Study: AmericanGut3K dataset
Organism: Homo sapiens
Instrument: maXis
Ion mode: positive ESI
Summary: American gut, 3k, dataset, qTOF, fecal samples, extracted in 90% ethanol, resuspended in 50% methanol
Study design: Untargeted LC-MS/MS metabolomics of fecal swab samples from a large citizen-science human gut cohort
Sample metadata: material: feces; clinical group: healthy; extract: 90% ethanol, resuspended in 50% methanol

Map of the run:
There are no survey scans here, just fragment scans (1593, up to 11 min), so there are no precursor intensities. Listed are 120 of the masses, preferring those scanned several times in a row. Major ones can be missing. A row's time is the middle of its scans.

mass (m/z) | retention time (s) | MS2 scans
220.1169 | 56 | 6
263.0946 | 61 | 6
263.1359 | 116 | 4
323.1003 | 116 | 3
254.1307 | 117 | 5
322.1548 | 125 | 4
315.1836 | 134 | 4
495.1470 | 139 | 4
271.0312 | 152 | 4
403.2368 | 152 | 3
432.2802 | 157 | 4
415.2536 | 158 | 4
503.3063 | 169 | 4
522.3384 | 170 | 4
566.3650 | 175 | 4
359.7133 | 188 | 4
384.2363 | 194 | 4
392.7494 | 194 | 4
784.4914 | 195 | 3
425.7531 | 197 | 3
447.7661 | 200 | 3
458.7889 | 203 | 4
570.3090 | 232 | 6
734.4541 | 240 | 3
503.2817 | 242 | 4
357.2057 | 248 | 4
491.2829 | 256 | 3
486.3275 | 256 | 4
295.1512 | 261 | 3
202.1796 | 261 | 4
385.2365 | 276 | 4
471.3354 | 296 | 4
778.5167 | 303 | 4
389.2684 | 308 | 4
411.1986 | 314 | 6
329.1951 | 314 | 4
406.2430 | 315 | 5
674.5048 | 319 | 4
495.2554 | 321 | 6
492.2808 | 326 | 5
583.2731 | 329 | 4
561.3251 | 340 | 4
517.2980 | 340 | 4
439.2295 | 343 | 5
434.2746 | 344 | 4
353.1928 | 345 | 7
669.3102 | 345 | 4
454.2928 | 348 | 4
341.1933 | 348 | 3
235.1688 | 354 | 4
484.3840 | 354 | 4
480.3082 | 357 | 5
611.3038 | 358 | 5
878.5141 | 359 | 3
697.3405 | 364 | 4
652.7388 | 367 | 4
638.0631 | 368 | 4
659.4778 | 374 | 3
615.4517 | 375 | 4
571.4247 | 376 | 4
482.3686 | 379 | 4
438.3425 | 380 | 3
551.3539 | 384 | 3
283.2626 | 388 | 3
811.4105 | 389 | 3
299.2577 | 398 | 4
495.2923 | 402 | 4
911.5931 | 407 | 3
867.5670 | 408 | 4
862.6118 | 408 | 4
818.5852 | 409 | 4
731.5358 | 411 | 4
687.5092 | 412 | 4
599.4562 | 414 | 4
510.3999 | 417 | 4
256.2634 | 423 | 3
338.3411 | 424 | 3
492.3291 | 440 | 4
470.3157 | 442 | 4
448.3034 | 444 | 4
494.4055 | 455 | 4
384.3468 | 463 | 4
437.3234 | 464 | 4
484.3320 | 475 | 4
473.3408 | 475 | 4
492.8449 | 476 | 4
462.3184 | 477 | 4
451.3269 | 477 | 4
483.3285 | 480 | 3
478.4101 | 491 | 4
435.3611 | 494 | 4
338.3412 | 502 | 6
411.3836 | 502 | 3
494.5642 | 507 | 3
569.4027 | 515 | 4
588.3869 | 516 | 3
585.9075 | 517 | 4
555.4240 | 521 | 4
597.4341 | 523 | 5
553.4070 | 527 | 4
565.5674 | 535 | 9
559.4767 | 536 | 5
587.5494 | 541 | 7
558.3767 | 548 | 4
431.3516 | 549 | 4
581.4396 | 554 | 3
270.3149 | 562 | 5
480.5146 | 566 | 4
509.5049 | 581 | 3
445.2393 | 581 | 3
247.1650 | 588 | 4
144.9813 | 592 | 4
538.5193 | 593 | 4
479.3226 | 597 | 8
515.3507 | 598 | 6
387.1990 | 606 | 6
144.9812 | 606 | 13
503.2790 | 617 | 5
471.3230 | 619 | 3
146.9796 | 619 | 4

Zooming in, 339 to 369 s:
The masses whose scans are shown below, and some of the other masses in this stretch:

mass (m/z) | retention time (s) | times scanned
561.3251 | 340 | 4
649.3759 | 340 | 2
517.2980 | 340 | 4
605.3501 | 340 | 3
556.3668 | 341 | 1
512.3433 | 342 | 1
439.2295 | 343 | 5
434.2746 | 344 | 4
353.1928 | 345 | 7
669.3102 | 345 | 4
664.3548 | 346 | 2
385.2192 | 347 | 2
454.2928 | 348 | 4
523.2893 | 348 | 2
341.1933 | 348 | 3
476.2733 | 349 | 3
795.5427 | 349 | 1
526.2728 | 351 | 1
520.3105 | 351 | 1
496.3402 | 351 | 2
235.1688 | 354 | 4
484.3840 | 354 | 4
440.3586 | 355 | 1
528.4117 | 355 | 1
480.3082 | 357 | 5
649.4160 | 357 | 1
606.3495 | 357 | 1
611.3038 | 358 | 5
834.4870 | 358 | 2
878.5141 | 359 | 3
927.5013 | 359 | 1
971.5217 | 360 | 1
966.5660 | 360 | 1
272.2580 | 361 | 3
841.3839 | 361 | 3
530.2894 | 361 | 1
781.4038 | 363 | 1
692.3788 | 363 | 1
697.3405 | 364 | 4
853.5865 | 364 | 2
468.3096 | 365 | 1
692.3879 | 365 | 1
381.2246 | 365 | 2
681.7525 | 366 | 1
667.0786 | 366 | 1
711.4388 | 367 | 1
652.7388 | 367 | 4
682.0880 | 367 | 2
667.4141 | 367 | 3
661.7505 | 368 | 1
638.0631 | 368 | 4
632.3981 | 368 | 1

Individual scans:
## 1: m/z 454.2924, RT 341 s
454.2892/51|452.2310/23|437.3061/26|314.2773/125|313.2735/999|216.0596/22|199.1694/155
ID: lysophosphatidylethanolamine; LPE 16:0; C21H44NO7P; [M+H]+. Branching and the place of the chain on the backbone are not determined.
Annotated peaks:
199.1694 C12H23O2+
313.2735 C19H37O3+ (C2H8NO4P lost)
454.2892 C21H45NO7P+ (precursor)

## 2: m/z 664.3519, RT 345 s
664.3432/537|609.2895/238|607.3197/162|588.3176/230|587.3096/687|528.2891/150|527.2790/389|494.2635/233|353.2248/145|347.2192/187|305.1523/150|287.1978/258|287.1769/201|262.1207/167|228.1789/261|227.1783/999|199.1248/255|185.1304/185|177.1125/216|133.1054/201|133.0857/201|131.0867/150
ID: Best ion formula, uncertain: C39H46N5O5+. A better scan would help confirm this.
Annotated peaks:
227.1783 C17H23+
287.1769 C22H23+
305.1523 C21H21O2+
353.2248 C27H29+
494.2635 C28H36N3O5+ (C11H10N2 lost)
528.2891 C37H38NO2+ (C2H8N4O3 lost)
609.2895 C35H39N5O5+•
664.3432 C39H46N5O5+ (precursor)

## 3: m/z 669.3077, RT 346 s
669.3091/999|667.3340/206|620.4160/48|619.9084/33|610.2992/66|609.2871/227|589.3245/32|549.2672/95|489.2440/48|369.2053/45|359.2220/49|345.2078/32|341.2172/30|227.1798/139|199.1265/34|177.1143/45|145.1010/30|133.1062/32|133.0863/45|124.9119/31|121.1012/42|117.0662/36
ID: Best ion formula, uncertain: C31H50NaO14+.
Annotated peaks:
121.1012 C9H13+
133.0863 C6H13O3+
145.1010 C11H13+
227.1798 C17H23+
341.2172 C15H33O8+
359.2220 C22H31O4+
369.2053 C21H30NaO4+
489.2440 C25H38NaO8+ (C6H12O6 lost)
589.3245 C29H49O12+ (C2HNaO2 lost)
609.2871 C29H46NaO12+ (C2H4O2 lost)
610.2992 C31H46O12+•
669.3091 C31H50NaO14+ (precursor)

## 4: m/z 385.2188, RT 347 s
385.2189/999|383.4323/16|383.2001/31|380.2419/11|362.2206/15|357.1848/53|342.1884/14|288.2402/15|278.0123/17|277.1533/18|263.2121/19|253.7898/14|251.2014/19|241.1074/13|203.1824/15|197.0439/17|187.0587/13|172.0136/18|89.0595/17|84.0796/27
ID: By mass alone: 89.0595 C4H9O2+, 84.0796 C5H10N+. Often a marker: 89.0595 (polyethylene glycol unit), 84.0796 (lysine or pipecolate immonium); isomers are possible. No confident formula. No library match.

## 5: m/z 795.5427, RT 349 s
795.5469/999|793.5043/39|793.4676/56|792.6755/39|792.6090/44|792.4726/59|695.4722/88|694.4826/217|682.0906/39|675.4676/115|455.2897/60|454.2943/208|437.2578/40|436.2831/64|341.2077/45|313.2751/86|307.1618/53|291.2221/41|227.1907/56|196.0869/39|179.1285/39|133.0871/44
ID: Best ion formula, uncertain: C39H80NaO14+. This ion alone may not settle the call.

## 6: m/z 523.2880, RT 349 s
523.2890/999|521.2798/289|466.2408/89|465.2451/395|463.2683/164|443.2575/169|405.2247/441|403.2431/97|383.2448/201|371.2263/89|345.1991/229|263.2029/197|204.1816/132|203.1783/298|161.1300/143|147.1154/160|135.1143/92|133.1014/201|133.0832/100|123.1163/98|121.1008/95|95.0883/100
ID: Ion C26H44NaO9+, likely [M+Na]+ of C26H44O9; structure open.
Annotated peaks:
121.1008 C9H13+
123.1163 C9H15+
133.1014 C10H13+
203.1783 C15H23+
371.2263 C16H35O9+ (C10H9Na lost)
403.2431 C22H36NaO5+ (C4H8O4 lost)
523.2890 C26H44NaO9+ (precursor)

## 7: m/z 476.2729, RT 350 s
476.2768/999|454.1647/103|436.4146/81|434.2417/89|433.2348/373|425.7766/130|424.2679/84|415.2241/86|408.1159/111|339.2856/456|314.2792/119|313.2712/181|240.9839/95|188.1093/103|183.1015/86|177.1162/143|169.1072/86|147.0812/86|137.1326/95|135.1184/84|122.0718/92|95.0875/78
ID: Comes out with scan 1, and together they fit one molecule, C21H44NO7P, as [M+H]+ there and [M+Na]+ here. Tentatively the lipid LPE 16:0 (C21H44NO7P, [M+Na]+).

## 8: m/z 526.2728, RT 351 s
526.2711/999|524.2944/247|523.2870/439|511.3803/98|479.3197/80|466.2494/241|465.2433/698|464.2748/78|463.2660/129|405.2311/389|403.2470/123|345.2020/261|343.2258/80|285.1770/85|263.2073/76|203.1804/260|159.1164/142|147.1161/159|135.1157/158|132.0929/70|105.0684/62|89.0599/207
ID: By mass alone: 159.1164 C12H15+, 147.1161 C11H15+, 89.0599 C4H9O2+. Often a marker: 89.0599 (polyethylene glycol unit); isomers are possible. No confident formula. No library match.

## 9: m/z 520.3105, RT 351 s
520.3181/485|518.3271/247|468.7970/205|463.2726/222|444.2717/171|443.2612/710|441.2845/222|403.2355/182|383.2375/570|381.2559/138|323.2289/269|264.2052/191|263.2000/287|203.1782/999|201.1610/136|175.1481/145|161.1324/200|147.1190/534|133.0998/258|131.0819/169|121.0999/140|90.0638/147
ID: Composition C25H46NO10+; not identified further. A better scan would help confirm this.

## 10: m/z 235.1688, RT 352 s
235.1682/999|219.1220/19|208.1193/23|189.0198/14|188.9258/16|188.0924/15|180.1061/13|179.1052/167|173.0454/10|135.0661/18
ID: Best ion formula, uncertain: C15H23O2+.
Annotated peaks:
179.1052 C11H15O2+ (C4H8 lost)
235.1682 C15H23O2+ (precursor)

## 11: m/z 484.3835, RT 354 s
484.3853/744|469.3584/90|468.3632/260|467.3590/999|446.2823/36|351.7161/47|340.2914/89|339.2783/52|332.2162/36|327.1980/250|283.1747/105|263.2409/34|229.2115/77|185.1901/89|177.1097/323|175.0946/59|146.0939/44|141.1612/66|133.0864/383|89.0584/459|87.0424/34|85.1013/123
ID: Best ion formula, uncertain: C24H54NO8+. A better scan would help confirm this.
Structure candidates for C24H50O8 [M+NH4]+, most likely first:
CCCCCCCCCCOCCOCCOCCOCCOCCOCCOCCO 0.24
none of these 0.76
Annotated peaks:
85.1013 C6H13+
133.0864 C6H13O3+
185.1901 C12H25O+
283.1747 C12H27O7+
467.3590 C24H51O8+ (NH3 lost)
484.3853 C24H54NO8+ (precursor)

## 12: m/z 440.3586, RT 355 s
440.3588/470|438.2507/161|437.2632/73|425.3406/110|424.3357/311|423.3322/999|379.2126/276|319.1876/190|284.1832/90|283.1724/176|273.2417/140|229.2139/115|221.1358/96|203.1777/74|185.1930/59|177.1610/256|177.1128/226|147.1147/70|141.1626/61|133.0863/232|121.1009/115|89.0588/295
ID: [M+NH4]+ of C22H46O7; a weak lead is CCCCCCCCCCOCCOCCOCCOCCOCCOCCO or something close to it. A better scan would help confirm this.
Annotated peaks:
89.0588 C4H9O2+
121.1009 C9H13+
133.0863 C6H13O3+
141.1626 C10H21+
203.1777 C15H23+
423.3322 C22H47O7+ (NH3 lost)
440.3588 C22H50NO7+ (precursor)

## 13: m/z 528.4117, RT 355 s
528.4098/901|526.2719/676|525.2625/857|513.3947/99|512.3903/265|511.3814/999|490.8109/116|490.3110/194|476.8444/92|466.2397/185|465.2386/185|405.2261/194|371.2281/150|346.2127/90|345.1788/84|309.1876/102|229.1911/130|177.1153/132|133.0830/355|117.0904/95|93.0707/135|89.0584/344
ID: Best ion formula, uncertain: C26H58NO9+. A better scan would help confirm this.

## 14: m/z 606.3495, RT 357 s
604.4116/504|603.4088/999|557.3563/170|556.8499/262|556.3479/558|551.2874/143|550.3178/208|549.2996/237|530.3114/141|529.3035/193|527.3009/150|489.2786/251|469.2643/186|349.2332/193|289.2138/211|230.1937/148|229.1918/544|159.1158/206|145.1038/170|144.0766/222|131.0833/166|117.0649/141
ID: Best ion formula, uncertain: C29H52NO12+. A better scan would help confirm this.

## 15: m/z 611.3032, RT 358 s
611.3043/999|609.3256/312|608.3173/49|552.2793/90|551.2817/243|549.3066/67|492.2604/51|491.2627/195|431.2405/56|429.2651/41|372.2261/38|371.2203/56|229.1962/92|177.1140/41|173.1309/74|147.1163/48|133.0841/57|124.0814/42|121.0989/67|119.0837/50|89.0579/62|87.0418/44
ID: Best ion formula, uncertain: C29H48NaO12+. A better scan would help confirm this.

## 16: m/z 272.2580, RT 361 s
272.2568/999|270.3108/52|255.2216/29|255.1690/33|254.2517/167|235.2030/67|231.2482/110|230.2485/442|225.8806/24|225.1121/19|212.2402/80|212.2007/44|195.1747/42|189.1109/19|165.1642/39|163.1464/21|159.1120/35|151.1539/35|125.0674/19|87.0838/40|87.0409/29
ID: Composition C16H34NO2+; not identified further. A better scan would help confirm this.

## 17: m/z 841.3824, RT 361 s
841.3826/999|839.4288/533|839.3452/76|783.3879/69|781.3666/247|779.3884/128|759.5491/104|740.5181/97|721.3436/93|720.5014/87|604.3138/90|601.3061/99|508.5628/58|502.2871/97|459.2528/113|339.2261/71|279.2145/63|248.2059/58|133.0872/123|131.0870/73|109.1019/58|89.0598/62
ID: Best ion formula, uncertain: C41H54N8NaO10+. A better scan would help confirm this.

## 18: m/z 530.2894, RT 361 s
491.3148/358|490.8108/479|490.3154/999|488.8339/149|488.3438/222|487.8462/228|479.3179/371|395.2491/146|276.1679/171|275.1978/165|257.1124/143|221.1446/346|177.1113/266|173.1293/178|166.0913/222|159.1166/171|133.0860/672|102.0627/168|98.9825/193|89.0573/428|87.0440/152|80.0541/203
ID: By mass alone: 159.1166 C12H15+, 133.0860 C6H13O3+, 87.0440 C4H7O2+. Often a marker: 133.0860 (polyethylene glycol unit); isomers are possible. No confident formula. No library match.

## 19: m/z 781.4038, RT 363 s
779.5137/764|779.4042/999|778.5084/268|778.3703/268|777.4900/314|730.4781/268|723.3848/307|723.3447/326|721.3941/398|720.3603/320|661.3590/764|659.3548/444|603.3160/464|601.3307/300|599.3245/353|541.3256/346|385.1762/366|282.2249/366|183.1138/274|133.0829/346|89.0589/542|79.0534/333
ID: By mass alone: 89.0589 C4H9O2+, 79.0534 C6H7+. Often a marker: 89.0589 (polyethylene glycol unit); isomers are possible. No confident formula. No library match.

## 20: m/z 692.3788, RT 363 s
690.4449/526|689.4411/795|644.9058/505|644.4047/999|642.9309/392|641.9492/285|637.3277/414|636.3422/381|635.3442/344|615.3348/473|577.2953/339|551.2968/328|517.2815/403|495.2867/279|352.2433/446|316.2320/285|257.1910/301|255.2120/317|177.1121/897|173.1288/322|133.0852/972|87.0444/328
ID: By mass alone: 87.0444 C4H7O2+. No confident formula. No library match.

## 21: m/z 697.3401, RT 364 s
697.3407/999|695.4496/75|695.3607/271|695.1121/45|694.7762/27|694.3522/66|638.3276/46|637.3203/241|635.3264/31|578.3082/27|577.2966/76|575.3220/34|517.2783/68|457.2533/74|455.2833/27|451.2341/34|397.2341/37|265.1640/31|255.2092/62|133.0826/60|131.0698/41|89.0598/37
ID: Best ion formula, uncertain: C33H54NaO14+. A better scan would help confirm this.
Annotated peaks:
89.0598 C4H9O2+
131.0698 C6H11O3+
265.1640 C12H25O6+
397.2341 C23H34NaO4+
451.2341 C24H35O8+
455.2833 C21H43O10+
457.2533 C25H38NaO6+
517.2783 C27H42NaO8+ (C6H12O6 lost)
575.3220 C32H47O9+
697.3407 C33H54NaO14+ (precursor)

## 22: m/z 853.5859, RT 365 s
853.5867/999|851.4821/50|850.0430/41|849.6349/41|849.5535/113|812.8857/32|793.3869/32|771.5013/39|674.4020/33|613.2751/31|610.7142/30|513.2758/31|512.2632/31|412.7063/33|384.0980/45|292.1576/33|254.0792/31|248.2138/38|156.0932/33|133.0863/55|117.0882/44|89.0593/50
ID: Best ion formula, uncertain: C42H86NaO15+. This ion alone may not settle the call.

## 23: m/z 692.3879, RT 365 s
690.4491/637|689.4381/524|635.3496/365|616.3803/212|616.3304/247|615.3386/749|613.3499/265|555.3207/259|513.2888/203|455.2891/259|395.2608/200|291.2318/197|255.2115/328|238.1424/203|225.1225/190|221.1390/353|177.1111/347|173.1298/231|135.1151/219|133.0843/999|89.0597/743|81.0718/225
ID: Best ion formula, uncertain: C33H58NO14+. A better scan would help confirm this.
Annotated peaks:
89.0597 C4H9O2+
221.1390 C10H21O5+
238.1424 C13H20NO3+
255.2115 C19H27+
291.2318 C19H31O2+
395.2608 C19H39O8+
455.2891 C24H41NO7+•
513.2888 C23H45O12+ (C10H13NO2 lost)
615.3386 C31H51O12+ (C2H7NO2 lost)
616.3304 C30H50NO12+ (C3H8O2 lost)
616.3803 C32H56O11+•
635.3496 C30H53NO13+•

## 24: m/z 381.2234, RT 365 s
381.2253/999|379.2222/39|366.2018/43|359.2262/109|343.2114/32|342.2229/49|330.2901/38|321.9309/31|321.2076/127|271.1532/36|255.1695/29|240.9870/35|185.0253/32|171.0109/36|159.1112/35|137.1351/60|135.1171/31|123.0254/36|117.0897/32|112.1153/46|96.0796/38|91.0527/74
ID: Best ion formula, uncertain: C19H34NaO6+. A better scan would help confirm this.

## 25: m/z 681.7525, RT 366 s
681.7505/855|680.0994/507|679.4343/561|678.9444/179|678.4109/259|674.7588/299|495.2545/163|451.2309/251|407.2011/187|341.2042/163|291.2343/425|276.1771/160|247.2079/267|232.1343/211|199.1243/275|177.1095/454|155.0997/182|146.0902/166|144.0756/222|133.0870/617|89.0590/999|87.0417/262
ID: By mass alone: 144.0756 C5H10N3O2+, 89.0590 C4H9O2+. Often a marker: 89.0590 (polyethylene glycol unit); isomers are possible. No confident formula. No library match.

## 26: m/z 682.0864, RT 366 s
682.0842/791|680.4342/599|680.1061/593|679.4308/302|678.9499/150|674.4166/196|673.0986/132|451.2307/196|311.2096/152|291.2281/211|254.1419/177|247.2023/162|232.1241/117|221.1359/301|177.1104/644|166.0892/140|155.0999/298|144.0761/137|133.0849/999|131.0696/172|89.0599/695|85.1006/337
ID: By mass alone: 144.0761 C5H10N3O2+, 89.0599 C4H9O2+, 85.1006 C6H13+. Often a marker: 89.0599 (polyethylene glycol unit); isomers are possible. No confident formula. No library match.

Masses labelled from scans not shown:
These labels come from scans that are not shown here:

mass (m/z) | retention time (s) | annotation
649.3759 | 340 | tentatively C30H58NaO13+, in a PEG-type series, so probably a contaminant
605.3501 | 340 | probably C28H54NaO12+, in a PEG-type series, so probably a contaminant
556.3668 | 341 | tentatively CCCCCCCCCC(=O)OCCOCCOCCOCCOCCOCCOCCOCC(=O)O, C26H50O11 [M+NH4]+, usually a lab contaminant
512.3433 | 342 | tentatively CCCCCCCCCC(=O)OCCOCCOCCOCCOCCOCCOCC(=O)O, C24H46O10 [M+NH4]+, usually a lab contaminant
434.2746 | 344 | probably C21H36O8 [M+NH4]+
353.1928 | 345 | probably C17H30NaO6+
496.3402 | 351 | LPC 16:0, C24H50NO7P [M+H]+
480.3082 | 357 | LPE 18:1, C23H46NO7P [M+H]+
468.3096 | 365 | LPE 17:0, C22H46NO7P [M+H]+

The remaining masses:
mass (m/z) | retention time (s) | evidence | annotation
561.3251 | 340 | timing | probably [M+Na]+ of the molecule that gives 556.3668 (tentatively CCCCCCCCCC(=O)OCCOCCOCCOCCOCCOCCOCCOCC(=O)O), usually a lab contaminant
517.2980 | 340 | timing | probably [M+Na]+ of the molecule that gives 512.3433 (tentatively CCCCCCCCCC(=O)OCCOCCOCCOCCOCCOCCOCC(=O)O), usually a lab contaminant
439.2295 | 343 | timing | probably [M+Na]+ of the molecule that gives 434.2746 (C21H36O8)
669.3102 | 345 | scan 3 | tentatively C31H50NaO14+
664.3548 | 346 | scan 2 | tentatively C39H46N5O5+
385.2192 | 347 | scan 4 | unknown
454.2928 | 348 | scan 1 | LPE 16:0, C21H44NO7P [M+H]+
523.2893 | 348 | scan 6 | probably C26H44O9 [M+Na]+
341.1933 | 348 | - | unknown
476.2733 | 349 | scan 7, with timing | probably [M+Na]+ of the molecule that gives 454.2928 (LPE 16:0)
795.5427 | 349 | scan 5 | tentatively C39H80NaO14+
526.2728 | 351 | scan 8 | unknown
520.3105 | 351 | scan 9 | probably C25H46NO10+
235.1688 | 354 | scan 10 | tentatively C15H23O2+
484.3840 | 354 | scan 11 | tentatively C24H54NO8+
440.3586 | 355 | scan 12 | tentatively CCCCCCCCCCOCCOCCOCCOCCOCCOCCO or an isomer, C22H46O7 [M+NH4]+, usually a lab contaminant
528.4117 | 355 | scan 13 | tentatively C26H58NO9+
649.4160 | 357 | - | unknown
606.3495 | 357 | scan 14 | tentatively C29H52NO12+
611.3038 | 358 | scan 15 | tentatively C29H48NaO12+
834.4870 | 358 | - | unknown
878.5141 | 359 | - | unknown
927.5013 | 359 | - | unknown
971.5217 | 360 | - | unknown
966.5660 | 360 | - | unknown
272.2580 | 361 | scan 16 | probably C16H34NO2+
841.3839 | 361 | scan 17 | tentatively C41H54N8NaO10+
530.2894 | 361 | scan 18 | unknown
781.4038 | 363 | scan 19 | unknown
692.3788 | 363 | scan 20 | unknown
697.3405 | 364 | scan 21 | tentatively C33H54NaO14+
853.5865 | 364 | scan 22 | tentatively C42H86NaO15+
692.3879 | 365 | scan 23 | tentatively C33H58NO14+
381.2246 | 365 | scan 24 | tentatively C19H34NaO6+
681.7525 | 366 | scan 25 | unknown
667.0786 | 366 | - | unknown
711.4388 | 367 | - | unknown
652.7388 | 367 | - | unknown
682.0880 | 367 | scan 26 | unknown
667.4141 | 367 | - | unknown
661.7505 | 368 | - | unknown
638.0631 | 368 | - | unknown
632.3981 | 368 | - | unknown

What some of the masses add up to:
- At 341 s, 2 masses probably come from one molecule, tentatively CCCCCCCCCC(=O)OCCOCCOCCOCCOCCOCCOCCOCC(=O)O (C26H50O11), usually a lab contaminant: 556.3668 [M+NH4]+ and 561.3251 [M+Na]+.
- At 342 s, 2 masses probably come from one molecule, tentatively CCCCCCCCCC(=O)OCCOCCOCCOCCOCCOCCOCC(=O)O (C24H46O10), usually a lab contaminant: 512.3433 [M+NH4]+ and 517.2980 [M+Na]+.
- At 344 s, 2 masses probably come from one molecule, C21H36O8: 434.2746 [M+NH4]+ and 439.2295 [M+Na]+.
- At 348 s, 2 masses probably come from one molecule, LPE 16:0 (C21H44NO7P): 454.2928 [M+H]+ and 476.2733 [M+Na]+.